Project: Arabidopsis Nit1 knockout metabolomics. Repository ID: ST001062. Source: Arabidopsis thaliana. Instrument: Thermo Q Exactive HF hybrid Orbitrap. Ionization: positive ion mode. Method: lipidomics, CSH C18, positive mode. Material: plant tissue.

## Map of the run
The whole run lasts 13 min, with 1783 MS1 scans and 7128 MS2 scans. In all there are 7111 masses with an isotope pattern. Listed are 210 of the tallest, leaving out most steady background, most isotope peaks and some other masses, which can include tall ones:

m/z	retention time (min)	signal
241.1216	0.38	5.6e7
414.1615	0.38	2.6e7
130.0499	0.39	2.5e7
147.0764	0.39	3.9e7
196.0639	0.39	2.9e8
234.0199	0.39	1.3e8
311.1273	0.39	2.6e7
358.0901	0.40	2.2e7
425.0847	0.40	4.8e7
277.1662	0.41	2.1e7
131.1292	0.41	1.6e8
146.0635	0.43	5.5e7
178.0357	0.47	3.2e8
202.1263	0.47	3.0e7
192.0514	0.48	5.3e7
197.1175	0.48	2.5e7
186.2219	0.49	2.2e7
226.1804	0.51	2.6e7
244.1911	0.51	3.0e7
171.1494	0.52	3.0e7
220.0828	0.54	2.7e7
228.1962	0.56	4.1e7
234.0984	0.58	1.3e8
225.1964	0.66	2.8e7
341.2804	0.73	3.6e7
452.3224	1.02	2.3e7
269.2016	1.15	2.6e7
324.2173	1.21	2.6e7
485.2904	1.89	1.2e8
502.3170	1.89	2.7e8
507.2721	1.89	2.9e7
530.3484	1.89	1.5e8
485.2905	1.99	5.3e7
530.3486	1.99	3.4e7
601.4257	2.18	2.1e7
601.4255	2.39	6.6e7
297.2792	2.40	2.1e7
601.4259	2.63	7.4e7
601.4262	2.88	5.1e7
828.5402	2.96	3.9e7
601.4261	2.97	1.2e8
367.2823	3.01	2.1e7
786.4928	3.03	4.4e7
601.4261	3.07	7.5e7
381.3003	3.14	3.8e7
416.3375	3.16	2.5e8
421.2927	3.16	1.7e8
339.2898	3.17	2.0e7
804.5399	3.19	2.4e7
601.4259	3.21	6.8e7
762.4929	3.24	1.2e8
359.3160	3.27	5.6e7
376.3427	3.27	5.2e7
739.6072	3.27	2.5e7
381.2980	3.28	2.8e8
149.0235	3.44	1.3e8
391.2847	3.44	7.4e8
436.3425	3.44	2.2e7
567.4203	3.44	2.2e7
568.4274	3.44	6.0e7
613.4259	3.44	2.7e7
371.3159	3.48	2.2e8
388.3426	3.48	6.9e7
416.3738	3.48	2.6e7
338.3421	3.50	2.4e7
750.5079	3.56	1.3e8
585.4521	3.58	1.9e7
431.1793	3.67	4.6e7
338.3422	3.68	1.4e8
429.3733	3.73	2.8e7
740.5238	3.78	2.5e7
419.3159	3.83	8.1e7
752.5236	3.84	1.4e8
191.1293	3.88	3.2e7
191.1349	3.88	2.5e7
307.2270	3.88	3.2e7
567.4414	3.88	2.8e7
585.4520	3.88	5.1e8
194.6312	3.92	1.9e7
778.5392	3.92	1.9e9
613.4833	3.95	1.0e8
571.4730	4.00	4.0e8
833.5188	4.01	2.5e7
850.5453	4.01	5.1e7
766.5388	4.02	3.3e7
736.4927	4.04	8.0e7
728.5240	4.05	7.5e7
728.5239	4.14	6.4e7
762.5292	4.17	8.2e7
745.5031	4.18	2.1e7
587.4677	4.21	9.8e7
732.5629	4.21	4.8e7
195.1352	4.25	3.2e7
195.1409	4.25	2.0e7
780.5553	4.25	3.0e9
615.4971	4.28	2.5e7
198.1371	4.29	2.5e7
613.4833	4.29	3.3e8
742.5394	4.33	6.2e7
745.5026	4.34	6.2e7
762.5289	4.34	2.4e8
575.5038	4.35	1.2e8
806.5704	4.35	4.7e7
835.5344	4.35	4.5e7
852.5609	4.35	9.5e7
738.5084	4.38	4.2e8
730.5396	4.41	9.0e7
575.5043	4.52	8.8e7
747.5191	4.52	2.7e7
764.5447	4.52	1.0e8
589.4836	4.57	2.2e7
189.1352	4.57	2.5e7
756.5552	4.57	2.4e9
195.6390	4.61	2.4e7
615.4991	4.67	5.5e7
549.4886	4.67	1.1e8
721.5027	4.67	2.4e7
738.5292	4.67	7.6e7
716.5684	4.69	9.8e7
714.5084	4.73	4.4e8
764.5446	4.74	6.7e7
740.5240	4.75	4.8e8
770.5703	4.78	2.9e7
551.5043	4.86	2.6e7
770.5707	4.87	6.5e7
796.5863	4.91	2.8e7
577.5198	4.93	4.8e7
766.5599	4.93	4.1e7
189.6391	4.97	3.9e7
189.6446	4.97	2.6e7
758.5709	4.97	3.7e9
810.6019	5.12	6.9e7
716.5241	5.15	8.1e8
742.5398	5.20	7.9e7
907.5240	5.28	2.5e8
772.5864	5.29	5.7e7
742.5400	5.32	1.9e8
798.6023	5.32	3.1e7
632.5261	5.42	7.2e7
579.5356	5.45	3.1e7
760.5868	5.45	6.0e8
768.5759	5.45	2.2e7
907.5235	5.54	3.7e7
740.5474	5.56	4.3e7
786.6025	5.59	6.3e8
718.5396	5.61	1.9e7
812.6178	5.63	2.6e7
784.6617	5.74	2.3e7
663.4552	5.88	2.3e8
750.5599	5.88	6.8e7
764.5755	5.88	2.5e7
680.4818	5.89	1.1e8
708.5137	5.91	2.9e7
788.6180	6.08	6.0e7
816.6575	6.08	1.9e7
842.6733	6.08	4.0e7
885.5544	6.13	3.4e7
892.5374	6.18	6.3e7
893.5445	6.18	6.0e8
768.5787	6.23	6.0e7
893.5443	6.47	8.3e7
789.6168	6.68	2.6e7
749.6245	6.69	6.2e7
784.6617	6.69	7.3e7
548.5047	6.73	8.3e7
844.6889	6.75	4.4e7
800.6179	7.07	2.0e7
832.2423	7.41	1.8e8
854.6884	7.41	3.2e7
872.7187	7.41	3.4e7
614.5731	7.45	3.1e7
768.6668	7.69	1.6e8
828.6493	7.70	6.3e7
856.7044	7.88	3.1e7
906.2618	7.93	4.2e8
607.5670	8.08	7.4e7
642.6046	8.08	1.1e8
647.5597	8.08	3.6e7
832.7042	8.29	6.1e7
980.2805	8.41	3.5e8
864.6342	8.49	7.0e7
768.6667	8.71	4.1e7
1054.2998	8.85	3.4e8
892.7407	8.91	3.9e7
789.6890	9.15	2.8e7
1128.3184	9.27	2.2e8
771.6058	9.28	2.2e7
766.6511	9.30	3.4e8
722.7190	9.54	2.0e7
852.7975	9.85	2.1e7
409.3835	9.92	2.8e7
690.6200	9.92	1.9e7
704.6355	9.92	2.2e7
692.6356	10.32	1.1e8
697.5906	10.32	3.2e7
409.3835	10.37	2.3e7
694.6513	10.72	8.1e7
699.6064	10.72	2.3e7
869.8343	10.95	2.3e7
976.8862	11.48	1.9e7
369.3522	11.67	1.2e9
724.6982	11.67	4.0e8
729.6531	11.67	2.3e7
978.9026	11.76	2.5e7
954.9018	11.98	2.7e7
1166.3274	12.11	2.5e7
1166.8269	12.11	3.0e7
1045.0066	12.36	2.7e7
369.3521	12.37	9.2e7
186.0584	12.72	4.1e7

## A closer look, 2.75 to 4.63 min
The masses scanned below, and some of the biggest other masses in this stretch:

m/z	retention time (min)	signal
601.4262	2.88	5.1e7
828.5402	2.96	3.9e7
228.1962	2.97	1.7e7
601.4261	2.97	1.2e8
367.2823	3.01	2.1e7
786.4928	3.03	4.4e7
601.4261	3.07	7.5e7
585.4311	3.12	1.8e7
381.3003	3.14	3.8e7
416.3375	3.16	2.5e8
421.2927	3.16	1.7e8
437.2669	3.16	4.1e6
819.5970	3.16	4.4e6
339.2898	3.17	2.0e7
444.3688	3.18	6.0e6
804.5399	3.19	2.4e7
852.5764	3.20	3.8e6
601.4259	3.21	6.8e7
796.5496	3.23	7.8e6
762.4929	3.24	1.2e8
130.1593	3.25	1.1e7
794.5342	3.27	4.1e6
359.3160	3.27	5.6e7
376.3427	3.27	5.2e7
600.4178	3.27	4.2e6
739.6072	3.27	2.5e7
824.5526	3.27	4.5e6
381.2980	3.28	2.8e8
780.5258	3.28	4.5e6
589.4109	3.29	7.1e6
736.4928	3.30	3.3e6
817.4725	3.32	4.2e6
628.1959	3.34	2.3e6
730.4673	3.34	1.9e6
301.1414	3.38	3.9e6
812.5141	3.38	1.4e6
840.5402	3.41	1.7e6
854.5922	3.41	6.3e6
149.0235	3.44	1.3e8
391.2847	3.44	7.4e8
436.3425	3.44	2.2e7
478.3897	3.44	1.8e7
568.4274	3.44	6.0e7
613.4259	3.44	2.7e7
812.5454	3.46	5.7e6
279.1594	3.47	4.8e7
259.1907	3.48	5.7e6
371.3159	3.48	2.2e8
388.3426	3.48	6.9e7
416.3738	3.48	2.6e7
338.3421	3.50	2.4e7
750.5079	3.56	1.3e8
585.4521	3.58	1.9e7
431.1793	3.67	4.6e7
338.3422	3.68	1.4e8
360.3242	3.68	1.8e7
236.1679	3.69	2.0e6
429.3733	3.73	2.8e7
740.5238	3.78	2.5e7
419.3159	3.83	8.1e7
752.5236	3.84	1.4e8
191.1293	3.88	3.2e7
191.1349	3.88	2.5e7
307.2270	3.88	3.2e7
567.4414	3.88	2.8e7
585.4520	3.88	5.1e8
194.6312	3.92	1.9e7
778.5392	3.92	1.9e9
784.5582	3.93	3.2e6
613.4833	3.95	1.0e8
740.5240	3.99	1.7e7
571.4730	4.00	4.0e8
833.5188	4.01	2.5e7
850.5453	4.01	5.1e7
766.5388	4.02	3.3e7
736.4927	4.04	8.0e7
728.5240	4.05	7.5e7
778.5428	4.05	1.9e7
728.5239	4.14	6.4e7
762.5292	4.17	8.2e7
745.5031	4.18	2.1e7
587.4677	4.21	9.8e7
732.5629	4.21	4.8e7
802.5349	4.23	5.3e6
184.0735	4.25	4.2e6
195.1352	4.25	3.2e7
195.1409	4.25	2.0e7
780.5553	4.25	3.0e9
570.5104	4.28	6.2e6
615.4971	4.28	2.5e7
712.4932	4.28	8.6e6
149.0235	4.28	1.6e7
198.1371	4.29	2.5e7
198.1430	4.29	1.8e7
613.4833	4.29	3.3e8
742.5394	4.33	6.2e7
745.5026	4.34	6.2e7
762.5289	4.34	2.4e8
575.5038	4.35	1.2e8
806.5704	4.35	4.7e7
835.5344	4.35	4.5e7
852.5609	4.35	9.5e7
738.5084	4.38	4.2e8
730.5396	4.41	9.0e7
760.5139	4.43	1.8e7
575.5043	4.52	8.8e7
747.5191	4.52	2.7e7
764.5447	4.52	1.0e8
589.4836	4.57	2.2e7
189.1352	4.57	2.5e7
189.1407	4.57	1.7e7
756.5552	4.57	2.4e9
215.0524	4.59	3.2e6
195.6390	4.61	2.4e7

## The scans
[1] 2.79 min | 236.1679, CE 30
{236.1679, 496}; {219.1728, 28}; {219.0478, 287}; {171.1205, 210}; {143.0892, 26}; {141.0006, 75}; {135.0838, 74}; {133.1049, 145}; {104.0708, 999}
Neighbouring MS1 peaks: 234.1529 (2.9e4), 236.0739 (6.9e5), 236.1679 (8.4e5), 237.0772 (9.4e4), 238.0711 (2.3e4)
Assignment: Small ions: 104.0708 C4H10NO2+. Candidate ion formulas, none certain: C11H26NO2S+, score 0.43. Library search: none.

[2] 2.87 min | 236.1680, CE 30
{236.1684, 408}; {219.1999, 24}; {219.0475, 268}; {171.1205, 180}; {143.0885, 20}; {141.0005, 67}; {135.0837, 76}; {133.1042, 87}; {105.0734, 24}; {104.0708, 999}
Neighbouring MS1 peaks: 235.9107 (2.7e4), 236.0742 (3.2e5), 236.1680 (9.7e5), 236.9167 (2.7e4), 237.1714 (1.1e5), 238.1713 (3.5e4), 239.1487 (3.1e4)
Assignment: Candidate ion formulas, none certain: C11H26NO2S+, score 0.68. Assuming C11H26NO2S+: assigned product ions: 171.1205 C10H19S+, 135.0837 C6H15OS+, 133.1042 C7H17S+, 104.0708 C4H10NO2+. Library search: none.

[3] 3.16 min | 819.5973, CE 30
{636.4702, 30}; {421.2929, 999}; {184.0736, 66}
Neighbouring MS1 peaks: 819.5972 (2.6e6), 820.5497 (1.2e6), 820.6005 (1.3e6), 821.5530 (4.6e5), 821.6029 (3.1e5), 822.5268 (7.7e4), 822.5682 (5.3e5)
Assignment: Ion formula probably C46H84NaO10+.
Peak assignments: 421.2929 = C23H42NaO5+

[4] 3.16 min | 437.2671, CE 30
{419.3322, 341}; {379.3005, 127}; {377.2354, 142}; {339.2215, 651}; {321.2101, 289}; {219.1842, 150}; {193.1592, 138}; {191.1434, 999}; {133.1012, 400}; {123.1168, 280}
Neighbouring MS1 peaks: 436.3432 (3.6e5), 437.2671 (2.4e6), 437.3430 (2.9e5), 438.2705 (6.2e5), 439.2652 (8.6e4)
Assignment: Ion formula C23H42KO5+; adduct and structure open. Another ion of the same compound would help confirm this.

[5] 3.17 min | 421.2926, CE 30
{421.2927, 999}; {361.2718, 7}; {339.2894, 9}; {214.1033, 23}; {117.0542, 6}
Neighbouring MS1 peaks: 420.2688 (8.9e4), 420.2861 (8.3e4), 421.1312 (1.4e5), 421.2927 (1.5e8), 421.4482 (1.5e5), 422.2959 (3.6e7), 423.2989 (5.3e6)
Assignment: Comes out with scan 4, and together they fit one molecule, C23H42O5, as [M+K]+ there and [M+Na]+ here. The ion is then C23H42NaO5+.

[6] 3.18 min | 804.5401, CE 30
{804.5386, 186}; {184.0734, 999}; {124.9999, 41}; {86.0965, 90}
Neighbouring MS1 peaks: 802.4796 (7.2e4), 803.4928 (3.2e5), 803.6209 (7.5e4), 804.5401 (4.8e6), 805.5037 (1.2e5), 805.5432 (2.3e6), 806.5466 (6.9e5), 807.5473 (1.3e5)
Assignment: [M+H]+ of C42H78NO11P; a weak lead is CCCCCCCCCCCCCC(=O)OCC(COP(=O)([O-])OCC[N+](C)(C)C)OC(=O)CCCC=CCC1C(O)CC(O)C1C=CC(O)CCCCC or something close to it. Class: Glycerophospholipids. Another ion of the same compound would help confirm this.
Peak assignments: 804.5386 = C42H79NO11P+ precursor | 184.0734 = C5H15NO4P+ | 124.9999 = C2H6O4P+ | 86.0965 = C5H12N+

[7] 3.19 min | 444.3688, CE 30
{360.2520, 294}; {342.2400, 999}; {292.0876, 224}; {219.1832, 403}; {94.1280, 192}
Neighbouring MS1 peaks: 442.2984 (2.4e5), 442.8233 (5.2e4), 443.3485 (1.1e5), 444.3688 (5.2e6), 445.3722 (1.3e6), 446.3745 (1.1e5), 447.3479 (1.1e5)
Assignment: Candidate ion formulas, none certain: C25H50NO5+, score 0.50. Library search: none.

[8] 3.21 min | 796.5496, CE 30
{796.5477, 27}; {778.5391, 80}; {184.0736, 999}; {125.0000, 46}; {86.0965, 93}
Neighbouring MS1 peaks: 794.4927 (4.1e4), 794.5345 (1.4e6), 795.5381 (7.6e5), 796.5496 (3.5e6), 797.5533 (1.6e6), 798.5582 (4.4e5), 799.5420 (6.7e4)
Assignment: Ion C44H79NO9P+, likely [M+H]+ of C44H78NO9P; structure open. Class: Glycerophospholipids.
Peak assignments: 796.5477 = C44H79NO9P+ precursor | 778.5391 = C44H77NO8P+ (loss of H2O) | 184.0736 = C5H15NO4P+ | 125.0000 = C2H6O4P+ | 86.0965 = C5H12N+

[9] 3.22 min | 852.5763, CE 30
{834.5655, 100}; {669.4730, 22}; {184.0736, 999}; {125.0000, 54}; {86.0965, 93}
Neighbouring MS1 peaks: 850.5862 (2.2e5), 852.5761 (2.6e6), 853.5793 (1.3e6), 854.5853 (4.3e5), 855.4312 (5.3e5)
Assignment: Ion formula probably C47H83NO10P+.
Peak assignments: 834.5655 = C47H81NO9P+ (loss of H2O) | 184.0736 = C5H15NO4P+ | 125.0000 = C2H6O4P+ | 86.0965 = C5H12N+

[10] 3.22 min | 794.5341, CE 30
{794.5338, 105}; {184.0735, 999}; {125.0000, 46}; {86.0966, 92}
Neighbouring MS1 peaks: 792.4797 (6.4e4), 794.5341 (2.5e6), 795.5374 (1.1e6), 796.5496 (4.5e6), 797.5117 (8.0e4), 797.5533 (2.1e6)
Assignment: Likely the lipid PC 36:6;O (C44H76NO9P, [M+H]+).
Peak assignments: 794.5338 = C44H77NO9P+ precursor | 184.0735 = C5H15NO4P+ | 125.0000 = C2H6O4P+ | 86.0966 = C5H12N+

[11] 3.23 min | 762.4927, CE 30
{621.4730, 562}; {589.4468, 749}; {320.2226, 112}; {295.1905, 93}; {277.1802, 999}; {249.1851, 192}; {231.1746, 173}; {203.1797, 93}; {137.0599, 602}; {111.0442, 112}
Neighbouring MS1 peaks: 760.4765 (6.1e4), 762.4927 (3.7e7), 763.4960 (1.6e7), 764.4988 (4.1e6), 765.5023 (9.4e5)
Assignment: [M+H]+ of C39H72NO11P; a weak lead is CCCCCCCCCCCCCC(=O)OCC(COP(=O)(O)OCCN)OC(=O)CCCC=CCC1C(O)CC(O)C1C=CC(O)CCCCC or something close to it. Class: Glycerophospholipids. Another ion of the same compound would help confirm this.
Peak assignments: 621.4730 = C37H65O7+ | 589.4468 = C36H61O6+ | 320.2226 = C19H30NO3+ | 295.1905 = C17H27O4+ | 277.1802 = C17H25O3+ | 249.1851 = C16H25O2+ | 231.1746 = C16H23O+ | 203.1797 = C15H23+ | 137.0599 = C8H9O2+ | 111.0442 = C6H7O2+

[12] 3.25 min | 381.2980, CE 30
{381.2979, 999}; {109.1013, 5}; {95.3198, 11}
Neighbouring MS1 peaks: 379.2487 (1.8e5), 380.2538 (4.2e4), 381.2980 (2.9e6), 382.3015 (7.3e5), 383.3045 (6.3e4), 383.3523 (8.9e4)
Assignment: Ion formula C21H42NaO4+; adduct and structure open. Another ion of the same compound would help confirm this.

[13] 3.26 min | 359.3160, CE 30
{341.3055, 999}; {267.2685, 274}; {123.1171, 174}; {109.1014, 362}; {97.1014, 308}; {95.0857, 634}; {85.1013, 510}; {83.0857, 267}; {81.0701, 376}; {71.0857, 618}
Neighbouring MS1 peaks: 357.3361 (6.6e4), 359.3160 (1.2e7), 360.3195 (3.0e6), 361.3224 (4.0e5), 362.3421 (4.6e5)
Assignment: Comes out with scan 12, and together they fit one molecule, C21H42O4, as [M+Na]+ there and [M+H]+ here. Tentative: MG 18:0 (C21H42O4, [M+H]+). Belongs to monoacylglycerol.
Peak assignments: 341.3055 = C21H41O3+ (loss of H2O) | 267.2685 = C18H35O+ (loss of C3H8O3) | 123.1171 = C9H15+ | 109.1014 = C8H13+ | 97.1014 = C7H13+ | 95.0857 = C7H11+ | 85.1013 = C6H13+ | 83.0857 = C6H11+ | 81.0701 = C6H9+ | 71.0857 = C5H11+

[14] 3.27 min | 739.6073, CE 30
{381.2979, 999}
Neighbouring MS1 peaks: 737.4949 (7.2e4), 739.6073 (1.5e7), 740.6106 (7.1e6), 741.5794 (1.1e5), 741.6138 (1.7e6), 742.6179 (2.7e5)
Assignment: Elutes with scan 13, and together they fit one molecule, C21H42O4, as [M+H]+ there and [2M+Na]+ here. The ion is then C42H84NaO8+.
Peak assignments: 381.2979 = C21H42NaO4+

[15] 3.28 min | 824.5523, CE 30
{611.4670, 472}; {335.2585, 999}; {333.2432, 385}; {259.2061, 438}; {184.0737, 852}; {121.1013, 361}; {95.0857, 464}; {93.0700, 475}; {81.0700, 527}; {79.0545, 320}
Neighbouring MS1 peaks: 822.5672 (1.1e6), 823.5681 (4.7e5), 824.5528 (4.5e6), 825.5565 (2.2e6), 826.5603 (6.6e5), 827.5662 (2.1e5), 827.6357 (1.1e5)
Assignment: Small ions: 121.1013 C9H13+, 95.0857 C7H11+, 93.0700 C7H9+, 81.0700 C6H9+, 79.0545 C6H7+. No confident formula. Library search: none.

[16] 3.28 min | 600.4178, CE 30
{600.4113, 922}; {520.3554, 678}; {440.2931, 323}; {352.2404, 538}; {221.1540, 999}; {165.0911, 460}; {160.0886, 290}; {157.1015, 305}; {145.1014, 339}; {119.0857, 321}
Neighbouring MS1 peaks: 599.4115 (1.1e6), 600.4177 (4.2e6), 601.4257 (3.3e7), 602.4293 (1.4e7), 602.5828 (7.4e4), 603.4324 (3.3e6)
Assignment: Small ions: 157.1015 C12H13+, 145.1014 C11H13+, 119.0857 C9H11+. No confident formula. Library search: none.

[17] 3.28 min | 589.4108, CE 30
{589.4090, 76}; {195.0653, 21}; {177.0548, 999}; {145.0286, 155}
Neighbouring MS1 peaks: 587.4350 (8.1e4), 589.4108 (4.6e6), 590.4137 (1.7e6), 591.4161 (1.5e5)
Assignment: Ion formula probably C35H57O7+.
Peak assignments: 589.4090 = C35H57O7+ precursor | 177.0548 = C10H9O3+ | 145.0286 = C9H5O2+

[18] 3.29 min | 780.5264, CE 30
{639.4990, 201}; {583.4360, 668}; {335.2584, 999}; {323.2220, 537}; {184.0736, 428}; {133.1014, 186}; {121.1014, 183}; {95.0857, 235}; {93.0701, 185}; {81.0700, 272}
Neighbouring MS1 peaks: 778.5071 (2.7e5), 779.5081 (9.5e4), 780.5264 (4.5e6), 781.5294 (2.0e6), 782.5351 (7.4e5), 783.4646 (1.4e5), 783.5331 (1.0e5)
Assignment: Small ions: 133.1014 C10H13+, 121.1014 C9H13+, 95.0857 C7H11+, 93.0701 C7H9+, 81.0700 C6H9+. No confident formula. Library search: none.

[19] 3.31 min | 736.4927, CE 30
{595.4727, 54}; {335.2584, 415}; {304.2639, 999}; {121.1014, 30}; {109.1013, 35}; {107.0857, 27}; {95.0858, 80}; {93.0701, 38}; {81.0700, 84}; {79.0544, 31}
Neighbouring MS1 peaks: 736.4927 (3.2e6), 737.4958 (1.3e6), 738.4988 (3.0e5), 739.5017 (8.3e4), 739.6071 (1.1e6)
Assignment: Likely LNAPE 36:6|LNAPE 18:3/N-18:3, CCC=CCC=CCC=CCCCCCCCC(=O)NCCOP(=O)(O)OCC(O)COC(=O)CCCCCCCC=CCC=CCC=CCC or a close isomer (C41H70NO8P, [M+H]+). Class: Glycerophospholipids.
Peak assignments: 595.4727 = C39H63O4+ | 335.2584 = C21H35O3+ | 304.2639 = C20H34NO+ | 95.0858 = C7H11+ | 81.0700 = C6H9+

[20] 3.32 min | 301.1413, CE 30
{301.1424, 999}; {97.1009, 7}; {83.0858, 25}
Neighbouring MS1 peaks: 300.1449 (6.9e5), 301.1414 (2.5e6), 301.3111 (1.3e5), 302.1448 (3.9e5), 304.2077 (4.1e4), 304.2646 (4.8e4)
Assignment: [M+Na]+ of C16H22O4; a weak lead is Dibutyl phthalate, CCCCOC(=O)c1ccccc1C(=O)OCCCC or something close to it. Class: Benzene and substituted derivatives. Another ion of the same compound would help confirm this.
Peak assignments: 301.1424 = C16H22NaO4+ precursor | 97.1009 = C7H13+ | 83.0858 = C6H11+

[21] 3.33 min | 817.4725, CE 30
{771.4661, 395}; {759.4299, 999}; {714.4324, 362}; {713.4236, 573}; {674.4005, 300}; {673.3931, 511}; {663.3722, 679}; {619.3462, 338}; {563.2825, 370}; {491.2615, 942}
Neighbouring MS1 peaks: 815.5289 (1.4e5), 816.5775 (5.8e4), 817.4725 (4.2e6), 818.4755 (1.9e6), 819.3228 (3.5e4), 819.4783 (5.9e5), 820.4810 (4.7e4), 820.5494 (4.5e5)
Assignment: Losses from the precursor: CH2O2 to 771.4661. No confident formula. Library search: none.

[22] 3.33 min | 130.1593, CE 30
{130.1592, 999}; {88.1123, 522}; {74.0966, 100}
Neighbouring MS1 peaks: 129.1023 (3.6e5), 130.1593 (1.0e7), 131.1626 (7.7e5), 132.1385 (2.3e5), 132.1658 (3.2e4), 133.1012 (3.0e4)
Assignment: Ion formula C8H20N+; adduct and structure open. Class: Organonitrogen compounds.
Peak assignments: 130.1592 = C8H20N+ precursor | 88.1123 = C5H14N+ (loss of C3H6) | 74.0966 = C4H12N+ (loss of C4H8)

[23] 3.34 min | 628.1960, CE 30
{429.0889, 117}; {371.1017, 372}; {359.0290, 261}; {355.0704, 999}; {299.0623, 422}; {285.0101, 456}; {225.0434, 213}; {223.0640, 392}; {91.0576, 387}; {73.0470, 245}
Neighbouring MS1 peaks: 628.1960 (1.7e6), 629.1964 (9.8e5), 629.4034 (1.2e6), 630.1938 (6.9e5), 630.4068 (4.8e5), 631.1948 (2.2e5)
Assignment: Reads as siloxane background ion.

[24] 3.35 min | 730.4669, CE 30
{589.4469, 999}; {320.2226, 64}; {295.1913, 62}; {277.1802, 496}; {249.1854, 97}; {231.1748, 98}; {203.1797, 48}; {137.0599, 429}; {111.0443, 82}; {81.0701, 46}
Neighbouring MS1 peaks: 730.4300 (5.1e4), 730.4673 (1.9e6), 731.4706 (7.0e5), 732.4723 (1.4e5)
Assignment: Ion formula probably C38H69NO10P+. Class: Glycerophospholipids.
Peak assignments: 589.4469 = C36H61O6+ | 320.2226 = C19H30NO3+ | 295.1913 = C17H27O4+ | 277.1802 = C17H25O3+ | 249.1854 = C16H25O2+ | 231.1748 = C16H23O+ | 203.1797 = C15H23+ | 137.0599 = C8H9O2+ | 111.0443 = C6H7O2+ | 81.0701 = C6H9+

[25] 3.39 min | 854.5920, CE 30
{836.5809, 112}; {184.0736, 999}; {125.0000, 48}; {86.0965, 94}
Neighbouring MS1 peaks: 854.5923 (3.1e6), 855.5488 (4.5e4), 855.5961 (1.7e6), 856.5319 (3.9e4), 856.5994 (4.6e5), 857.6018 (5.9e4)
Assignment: Losses from the precursor: H2O to 836.5809. Small ions: 86.0965 C5H12N+. No confident formula. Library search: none.

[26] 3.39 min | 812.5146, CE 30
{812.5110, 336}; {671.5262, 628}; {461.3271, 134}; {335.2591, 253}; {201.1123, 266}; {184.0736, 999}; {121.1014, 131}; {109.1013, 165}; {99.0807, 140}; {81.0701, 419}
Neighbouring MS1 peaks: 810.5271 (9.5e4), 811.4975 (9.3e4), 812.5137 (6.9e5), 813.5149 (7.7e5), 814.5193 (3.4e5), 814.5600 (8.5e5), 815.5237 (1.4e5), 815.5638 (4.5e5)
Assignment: Small ions: 121.1014 C9H13+, 109.1013 C8H13+, 99.0807 C6H11O+, 81.0701 C6H9+. No confident formula. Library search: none.

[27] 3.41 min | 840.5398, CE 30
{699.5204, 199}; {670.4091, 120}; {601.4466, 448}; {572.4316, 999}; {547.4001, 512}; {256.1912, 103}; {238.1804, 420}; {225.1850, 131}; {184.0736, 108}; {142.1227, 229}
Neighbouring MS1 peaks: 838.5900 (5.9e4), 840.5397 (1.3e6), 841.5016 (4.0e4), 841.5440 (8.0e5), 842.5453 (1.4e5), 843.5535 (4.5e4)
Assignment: Losses from the precursor: C2H8NO4P to 699.5204. Small ions: 142.1227 C8H16NO+. No confident formula. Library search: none.

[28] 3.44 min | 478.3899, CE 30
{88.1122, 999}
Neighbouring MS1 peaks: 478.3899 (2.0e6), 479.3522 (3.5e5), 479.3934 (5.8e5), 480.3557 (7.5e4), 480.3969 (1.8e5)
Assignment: Ion formula probably C29H52NO4+.
Peak assignments: 88.1122 = C5H14N+

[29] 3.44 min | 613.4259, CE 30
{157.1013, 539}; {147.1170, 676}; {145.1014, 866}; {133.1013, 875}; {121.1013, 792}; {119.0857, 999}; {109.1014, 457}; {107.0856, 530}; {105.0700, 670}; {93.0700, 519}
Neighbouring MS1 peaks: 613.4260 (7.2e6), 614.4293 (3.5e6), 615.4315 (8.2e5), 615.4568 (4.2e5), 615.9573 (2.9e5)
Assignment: Ion formula probably C41H57O4+.
Peak assignments: 157.1013 = C12H13+ | 147.1170 = C11H15+ | 145.1014 = C11H13+ | 133.1013 = C10H13+ | 121.1013 = C9H13+ | 119.0857 = C9H11+ | 109.1014 = C8H13+ | 107.0856 = C8H11+ | 105.0700 = C8H9+ | 93.0700 = C7H9+

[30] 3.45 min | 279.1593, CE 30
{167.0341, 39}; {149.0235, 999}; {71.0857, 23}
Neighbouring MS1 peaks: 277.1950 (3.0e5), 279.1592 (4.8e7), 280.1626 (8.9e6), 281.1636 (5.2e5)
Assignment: Tentatively MEHP, CCCCC(CC)COC(=O)c1ccccc1C(=O)O (C16H22O4, [M+H]+). Class: Benzene and substituted derivatives.
Candidates for C16H22O4 [M+H]+, with the chance of each: MEHP, CCCCC(CC)COC(=O)c1ccccc1C(=O)O (66%) | Octyl hydrogen phthalate, CCCCCCCCOC(=O)c1ccccc1C(=O)O (4%) | something else (30%)
Peak assignments: 149.0235 = C8H5O3+

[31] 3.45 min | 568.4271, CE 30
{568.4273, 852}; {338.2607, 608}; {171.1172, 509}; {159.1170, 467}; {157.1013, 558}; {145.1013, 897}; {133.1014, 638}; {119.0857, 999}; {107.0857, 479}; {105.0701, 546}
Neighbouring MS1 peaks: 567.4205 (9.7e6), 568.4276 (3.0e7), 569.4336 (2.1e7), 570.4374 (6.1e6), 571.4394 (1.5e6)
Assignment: Small ions: 171.1172 C13H15+, 159.1170 C12H15+, 157.1013 C12H13+, 145.1013 C11H13+, 133.1014 C10H13+, 119.0857 C9H11+, 107.0857 C8H11+, 105.0701 C8H9+. No confident formula. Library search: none.

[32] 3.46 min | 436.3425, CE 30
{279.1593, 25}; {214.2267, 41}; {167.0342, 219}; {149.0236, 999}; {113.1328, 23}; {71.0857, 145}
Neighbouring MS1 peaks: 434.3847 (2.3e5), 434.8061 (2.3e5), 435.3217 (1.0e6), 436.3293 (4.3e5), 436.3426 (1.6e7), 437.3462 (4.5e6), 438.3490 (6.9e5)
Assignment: Ion C26H46NO4+, likely [M+NH4]+ of C26H42O4; structure open. Class: Benzene and substituted derivatives.
Candidates for C26H42O4 [M+NH4]+, with the chance of each: Dinonyl phthalate, CCCCCCCCCOC(=O)c1ccccc1C(=O)OCCCCCCCCC (11%) | Octyl decyl phthalate, CCCCCCCCCCOC(=O)c1ccccc1C(=O)OCCCCCCCC (5%) | 1-O-heptyl 2-O-undecyl benzene-1,2-dicarboxylate, CCCCCCCCCCCOC(=O)c1ccccc1C(=O)OCCCCCCC (4%) | bis(2-ethylheptyl) benzene-1,2-dicarboxylate, CCCCCC(CC)COC(=O)c1ccccc1C(=O)OCC(CC)CCCCC (3%) | something else (77%)
Peak assignments: 167.0342 = C8H7O4+ | 149.0236 = C8H5O3+ | 71.0857 = C5H11+

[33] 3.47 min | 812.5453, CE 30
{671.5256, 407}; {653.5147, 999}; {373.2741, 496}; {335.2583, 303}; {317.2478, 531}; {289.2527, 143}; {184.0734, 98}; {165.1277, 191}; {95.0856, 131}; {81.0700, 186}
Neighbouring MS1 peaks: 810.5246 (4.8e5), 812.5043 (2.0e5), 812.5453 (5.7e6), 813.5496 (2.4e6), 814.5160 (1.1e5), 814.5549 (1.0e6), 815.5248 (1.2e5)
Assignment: Ion formula probably C44H79NO10P+. Class: Glycerophospholipids.
Peak assignments: 671.5256 = C42H71O6+ | 653.5147 = C42H69O5+ | 373.2741 = C24H37O3+ | 335.2583 = C21H35O3+ | 317.2478 = C21H33O2+ | 289.2527 = C20H33O+ | 184.0734 = C5H15NO4P+ | 165.1277 = C11H17O+ | 95.0856 = C7H11+ | 81.0700 = C6H9+

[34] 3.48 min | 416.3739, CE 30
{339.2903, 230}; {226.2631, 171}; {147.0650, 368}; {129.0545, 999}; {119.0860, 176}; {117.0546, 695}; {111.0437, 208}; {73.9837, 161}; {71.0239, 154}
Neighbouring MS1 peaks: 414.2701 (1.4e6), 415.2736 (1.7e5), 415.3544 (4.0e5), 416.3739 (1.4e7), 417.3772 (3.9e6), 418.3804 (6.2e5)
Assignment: Ion formula probably C24H50NO4+.
Peak assignments: 339.2903 = C21H39O3+ | 147.0650 = C6H11O4+ | 129.0545 = C6H9O3+ | 119.0860 = C9H11+ | 117.0546 = C5H9O3+ | 111.0437 = C6H7O2+

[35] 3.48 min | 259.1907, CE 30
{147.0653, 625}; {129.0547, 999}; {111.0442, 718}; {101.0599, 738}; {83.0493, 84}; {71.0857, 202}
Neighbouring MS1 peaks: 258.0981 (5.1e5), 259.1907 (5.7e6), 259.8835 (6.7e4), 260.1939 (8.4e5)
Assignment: Likely Mono(2-ethylhexyl) adipate, CCCCC(CC)COC(=O)CCCCC(=O)O or a close isomer (C14H26O4, [M+H]+). Class: Fatty Acyls.
Candidates for C14H26O4 [M+H]+, with the chance of each: Mono(2-ethylhexyl) adipate, CCCCC(CC)COC(=O)CCCCC(=O)O (40%) | Diisobutyl adipate, CC(C)COC(=O)CCCCC(=O)OCC(C)C (4%) | something else (56%)
Peak assignments: 147.0653 = C6H11O4+ | 129.0547 = C6H9O3+ | 111.0442 = C6H7O2+ | 101.0599 = C5H9O2+ | 83.0493 = C5H7O+ | 71.0857 = C5H11+

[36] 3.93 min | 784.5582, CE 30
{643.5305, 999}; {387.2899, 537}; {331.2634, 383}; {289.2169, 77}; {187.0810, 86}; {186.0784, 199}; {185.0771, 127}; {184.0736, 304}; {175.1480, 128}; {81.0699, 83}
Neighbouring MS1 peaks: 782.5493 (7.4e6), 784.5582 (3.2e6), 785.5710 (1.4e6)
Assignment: Small ions: 81.0699 C6H9+. No confident formula. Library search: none.

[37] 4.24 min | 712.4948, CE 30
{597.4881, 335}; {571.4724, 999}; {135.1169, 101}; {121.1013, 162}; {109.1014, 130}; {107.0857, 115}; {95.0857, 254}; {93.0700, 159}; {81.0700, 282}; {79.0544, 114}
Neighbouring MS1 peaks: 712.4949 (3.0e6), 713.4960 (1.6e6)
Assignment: [M+H]+ of PE 34:4, C39H70NO8P (rule-based lipid annotation).
Peak assignments: 571.4724 = C37H63O4+ | 135.1169 = C10H15+ | 121.1013 = C9H13+ | 109.1014 = C8H13+ | 107.0857 = C8H11+ | 95.0857 = C7H11+ | 93.0700 = C7H9+ | 81.0700 = C6H9+ | 79.0544 = C6H7+

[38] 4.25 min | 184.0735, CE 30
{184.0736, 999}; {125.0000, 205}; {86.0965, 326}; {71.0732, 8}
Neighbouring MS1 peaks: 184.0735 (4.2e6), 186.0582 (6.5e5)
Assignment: Ion formula C5H15NO4P+; adduct and structure open. May be an in-source fragment.
Peak assignments: 184.0736 = C5H15NO4P+ precursor | 125.0000 = C2H6O4P+ (loss of C3H9N) | 86.0965 = C5H12N+ (loss of H3PO4)

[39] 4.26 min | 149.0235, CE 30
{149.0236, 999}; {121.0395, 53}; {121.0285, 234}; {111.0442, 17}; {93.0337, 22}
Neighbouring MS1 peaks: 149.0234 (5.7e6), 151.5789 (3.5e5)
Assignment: Ion formula C8H5O3+; adduct and structure open.
Peak assignments: 149.0236 = C8H5O3+ precursor | 121.0285 = C7H5O2+ (loss of CO) | 93.0337 = C6H5O+ (loss of C2O2)

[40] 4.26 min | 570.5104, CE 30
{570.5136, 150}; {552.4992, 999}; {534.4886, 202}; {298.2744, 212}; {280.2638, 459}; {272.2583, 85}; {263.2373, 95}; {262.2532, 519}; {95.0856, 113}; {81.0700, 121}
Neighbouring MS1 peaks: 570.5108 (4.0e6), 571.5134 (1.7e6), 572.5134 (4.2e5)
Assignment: Ion formula C34H68NO5+; adduct and structure open.
Peak assignments: 570.5136 = C34H68NO5+ precursor | 552.4992 = C34H66NO4+ (loss of H2O) | 534.4886 = C34H64NO3+ (loss of 2 H2O) | 298.2744 = C18H36NO2+ | 280.2638 = C18H34NO+ | 272.2583 = C16H34NO2+ | 263.2373 = C18H31O+ | 262.2532 = C18H32N+ | 95.0856 = C7H11+ | 81.0700 = C6H9+

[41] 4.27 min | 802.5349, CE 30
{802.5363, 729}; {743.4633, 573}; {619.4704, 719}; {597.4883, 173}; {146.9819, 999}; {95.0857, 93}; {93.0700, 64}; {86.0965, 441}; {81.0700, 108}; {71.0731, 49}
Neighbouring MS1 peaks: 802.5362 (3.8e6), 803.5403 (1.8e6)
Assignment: Ion C44H78NNaO8P+, likely [M+Na]+ of C44H78NO8P; structure open. Class: Glycerophospholipids.
Peak assignments: 802.5363 = C44H78NNaO8P+ precursor | 743.4633 = C41H69NaO8P+ (loss of C3H9N) | 597.4883 = C39H65O4+ | 146.9819 = C2H5NaO4P+ | 95.0857 = C7H11+ | 93.0700 = C7H9+ | 86.0965 = C5H12N+ | 81.0700 = C6H9+

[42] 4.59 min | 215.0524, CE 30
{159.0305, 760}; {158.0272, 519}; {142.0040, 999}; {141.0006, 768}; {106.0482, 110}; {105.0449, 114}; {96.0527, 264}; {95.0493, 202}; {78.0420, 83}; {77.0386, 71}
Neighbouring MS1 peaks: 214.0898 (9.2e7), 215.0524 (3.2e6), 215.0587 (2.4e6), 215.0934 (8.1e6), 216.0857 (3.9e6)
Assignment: Small ions: 105.0449 C6H5N2+, 77.0386 C6H5+. No confident formula. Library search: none. The spectrum may be mixed.

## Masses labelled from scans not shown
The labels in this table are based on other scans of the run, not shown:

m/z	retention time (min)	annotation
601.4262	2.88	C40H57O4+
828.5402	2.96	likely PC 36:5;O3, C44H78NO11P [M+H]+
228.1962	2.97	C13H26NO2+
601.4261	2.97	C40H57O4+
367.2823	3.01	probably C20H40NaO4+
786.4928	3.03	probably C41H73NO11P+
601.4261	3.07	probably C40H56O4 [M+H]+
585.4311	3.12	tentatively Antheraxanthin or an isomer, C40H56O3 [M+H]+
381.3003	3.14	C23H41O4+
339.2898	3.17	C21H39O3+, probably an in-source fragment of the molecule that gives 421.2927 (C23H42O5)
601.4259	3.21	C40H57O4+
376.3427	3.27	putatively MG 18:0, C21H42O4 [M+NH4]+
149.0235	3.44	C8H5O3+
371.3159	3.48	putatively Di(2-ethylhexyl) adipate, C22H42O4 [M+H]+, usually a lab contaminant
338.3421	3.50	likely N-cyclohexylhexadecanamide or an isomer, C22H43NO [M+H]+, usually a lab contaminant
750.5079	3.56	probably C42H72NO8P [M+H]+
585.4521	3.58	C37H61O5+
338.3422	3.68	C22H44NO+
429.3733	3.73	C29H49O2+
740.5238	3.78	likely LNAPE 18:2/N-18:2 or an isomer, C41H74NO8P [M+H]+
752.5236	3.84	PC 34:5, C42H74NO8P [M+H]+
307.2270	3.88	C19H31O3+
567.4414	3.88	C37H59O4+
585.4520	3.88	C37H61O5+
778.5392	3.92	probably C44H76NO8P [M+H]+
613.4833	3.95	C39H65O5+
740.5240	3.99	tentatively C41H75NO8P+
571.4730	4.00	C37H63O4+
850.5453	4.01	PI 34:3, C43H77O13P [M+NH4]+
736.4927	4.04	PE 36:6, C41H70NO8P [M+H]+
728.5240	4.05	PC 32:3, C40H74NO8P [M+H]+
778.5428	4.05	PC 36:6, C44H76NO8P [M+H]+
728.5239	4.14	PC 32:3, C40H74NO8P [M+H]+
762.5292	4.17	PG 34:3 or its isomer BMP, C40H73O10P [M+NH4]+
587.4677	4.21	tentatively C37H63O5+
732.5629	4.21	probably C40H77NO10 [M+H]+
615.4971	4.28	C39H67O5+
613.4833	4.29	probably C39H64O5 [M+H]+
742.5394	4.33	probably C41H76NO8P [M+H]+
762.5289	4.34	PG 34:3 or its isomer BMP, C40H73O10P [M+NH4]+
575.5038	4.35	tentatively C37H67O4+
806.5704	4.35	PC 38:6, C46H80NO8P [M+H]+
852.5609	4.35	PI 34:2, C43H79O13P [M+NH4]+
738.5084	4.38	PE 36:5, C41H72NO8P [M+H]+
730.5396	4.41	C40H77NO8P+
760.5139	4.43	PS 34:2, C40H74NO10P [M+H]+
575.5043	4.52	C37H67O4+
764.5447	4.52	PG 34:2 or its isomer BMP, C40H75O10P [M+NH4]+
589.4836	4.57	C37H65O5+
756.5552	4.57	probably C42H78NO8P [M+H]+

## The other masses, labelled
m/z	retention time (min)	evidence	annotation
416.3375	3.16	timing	probably [M+NH4]+ of the molecule that gives 421.2927 (C23H42O5)
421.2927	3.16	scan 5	probably C23H42NaO5+, which with 416.3375, 437.2669, 819.5970 and 339.2898 fits [M+Na]+ of C23H42O5
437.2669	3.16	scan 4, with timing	probably [M+K]+ of the molecule that gives 421.2927 (C23H42O5)
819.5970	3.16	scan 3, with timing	probably [2M+Na]+ of the molecule that gives 421.2927 (C23H42O5)
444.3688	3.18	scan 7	no label
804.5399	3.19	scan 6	tentatively CCCCCCCCCCCCCC(=O)OCC(COP(=O)([O-])OCC[N+](C)(C)C)OC(=O)CCCC=CCC1C(O)CC(O)C1C=CC(O)CCCCC or an isomer, C42H78NO11P [M+H]+
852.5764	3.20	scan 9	tentatively C47H83NO10P+
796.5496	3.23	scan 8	probably C44H78NO9P [M+H]+
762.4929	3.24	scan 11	tentatively CCCCCCCCCCCCCC(=O)OCC(COP(=O)(O)OCCN)OC(=O)CCCC=CCC1C(O)CC(O)C1C=CC(O)CCCCC or an isomer, C39H72NO11P [M+H]+
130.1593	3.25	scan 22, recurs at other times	C8H20N+ (perhaps background, or a peak's tail)
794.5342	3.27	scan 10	likely PC 36:6;O, C44H76NO9P [M+H]+
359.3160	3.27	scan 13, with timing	probably [M+H]+ of the molecule that gives 376.3427 (putatively MG 18:0)
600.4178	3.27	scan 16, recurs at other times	no label (perhaps background, or a peak's tail)
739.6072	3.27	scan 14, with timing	probably [2M+Na]+ of the molecule that gives 376.3427 (putatively MG 18:0)
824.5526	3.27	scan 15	no label
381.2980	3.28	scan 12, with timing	probably [M+Na]+ of the molecule that gives 376.3427 (putatively MG 18:0)
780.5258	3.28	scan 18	no label
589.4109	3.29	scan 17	tentatively C35H57O7+
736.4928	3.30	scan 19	likely LNAPE 36:6|LNAPE 18:3/N-18:3 or an isomer, C41H70NO8P [M+H]+
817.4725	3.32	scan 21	no label
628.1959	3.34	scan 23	probably a siloxane background ion
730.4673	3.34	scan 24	tentatively C38H69NO10P+
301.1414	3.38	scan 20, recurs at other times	tentatively Dibutyl phthalate or an isomer, C16H22O4 [M+Na]+, usually a lab contaminant (perhaps background, or a peak's tail)
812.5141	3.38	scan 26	no label
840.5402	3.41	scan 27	no label
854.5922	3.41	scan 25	no label
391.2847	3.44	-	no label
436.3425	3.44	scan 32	probably C26H42O4 [M+NH4]+
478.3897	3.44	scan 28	tentatively C29H52NO4+
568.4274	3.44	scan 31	no label
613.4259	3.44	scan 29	tentatively C41H57O4+
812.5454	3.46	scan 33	tentatively C44H79NO10P+
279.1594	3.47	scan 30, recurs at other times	tentatively MEHP, C16H22O4 [M+H]+, usually a lab contaminant (perhaps background, or a peak's tail)
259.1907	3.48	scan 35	likely Mono(2-ethylhexyl) adipate or an isomer, C14H26O4 [M+H]+, usually a lab contaminant
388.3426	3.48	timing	probably [M+NH4]+ of the molecule that gives 371.3159 (putatively Di(2-ethylhexyl) adipate), usually a lab contaminant
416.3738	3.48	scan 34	tentatively C24H50NO4+
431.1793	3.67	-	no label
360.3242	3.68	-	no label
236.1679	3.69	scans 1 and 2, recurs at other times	no label (perhaps background, or a peak's tail)
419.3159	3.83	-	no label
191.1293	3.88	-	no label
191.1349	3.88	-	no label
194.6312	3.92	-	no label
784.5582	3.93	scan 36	no label
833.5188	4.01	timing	probably [M+H]+ of the molecule that gives 850.5453 (PI 34:3)
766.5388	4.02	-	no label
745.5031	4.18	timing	probably [M+H]+ of the molecule that gives 762.5292 (PG 34:3 or its isomer BMP)
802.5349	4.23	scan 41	probably C44H78NO8P [M+Na]+
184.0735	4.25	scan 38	C5H15NO4P+
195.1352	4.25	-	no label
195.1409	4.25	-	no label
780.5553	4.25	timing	probably [M+H]+ of the molecule that gives 802.5349 (C44H78NO8P)
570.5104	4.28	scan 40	C34H68NO5+
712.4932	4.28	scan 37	PE 34:4, C39H70NO8P [M+H]+
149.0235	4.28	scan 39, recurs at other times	C8H5O3+ (perhaps background, or a peak's tail)
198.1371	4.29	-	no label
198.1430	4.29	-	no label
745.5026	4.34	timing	probably [M+H]+ of the molecule that gives 762.5289 (PG 34:3 or its isomer BMP)
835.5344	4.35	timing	probably [M+H]+ of the molecule that gives 852.5609 (PI 34:2)
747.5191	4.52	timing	probably [M+H]+ of the molecule that gives 764.5447 (PG 34:2 or its isomer BMP)
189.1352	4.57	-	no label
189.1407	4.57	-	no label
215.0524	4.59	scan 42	no label
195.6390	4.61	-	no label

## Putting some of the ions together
- At 3.16 min, 5 masses probably come from one molecule, C23H42O5: 421.2927 [M+Na]+, 416.3375 [M+NH4]+, 437.2669 [M+K]+, 819.5970 [2M+Na]+ and 339.2898 fragment.
- At 3.27 min, 4 masses probably come from one molecule, putatively MG 18:0 (C21H42O4): 376.3427 [M+NH4]+, 359.3160 [M+H]+, 381.2980 [M+Na]+ and 739.6072 [2M+Na]+.
- At 3.48 min, 2 masses probably come from one molecule, putatively Di(2-ethylhexyl) adipate (C22H42O4), usually a lab contaminant: 371.3159 [M+H]+ and 388.3426 [M+NH4]+.
- At 4.01 min, 2 masses probably come from one molecule, PI 34:3 (C43H77O13P): 850.5453 [M+NH4]+ and 833.5188 [M+H]+.
- At 4.17 min, 2 masses probably come from one molecule, PG 34:3 or its isomer BMP (C40H73O10P): 762.5292 [M+NH4]+ and 745.5031 [M+H]+.
- At 4.23 min, 2 masses probably come from one molecule, C44H78NO8P: 802.5349 [M+Na]+ and 780.5553 [M+H]+.
- At 4.34 min, 2 masses probably come from one molecule, PG 34:3 or its isomer BMP (C40H73O10P): 762.5289 [M+NH4]+ and 745.5026 [M+H]+.
- At 4.35 min, 2 masses probably come from one molecule, PI 34:2 (C43H79O13P): 852.5609 [M+NH4]+ and 835.5344 [M+H]+.
- At 4.52 min, 2 masses probably come from one molecule, PG 34:2 or its isomer BMP (C40H75O10P): 764.5447 [M+NH4]+ and 747.5191 [M+H]+.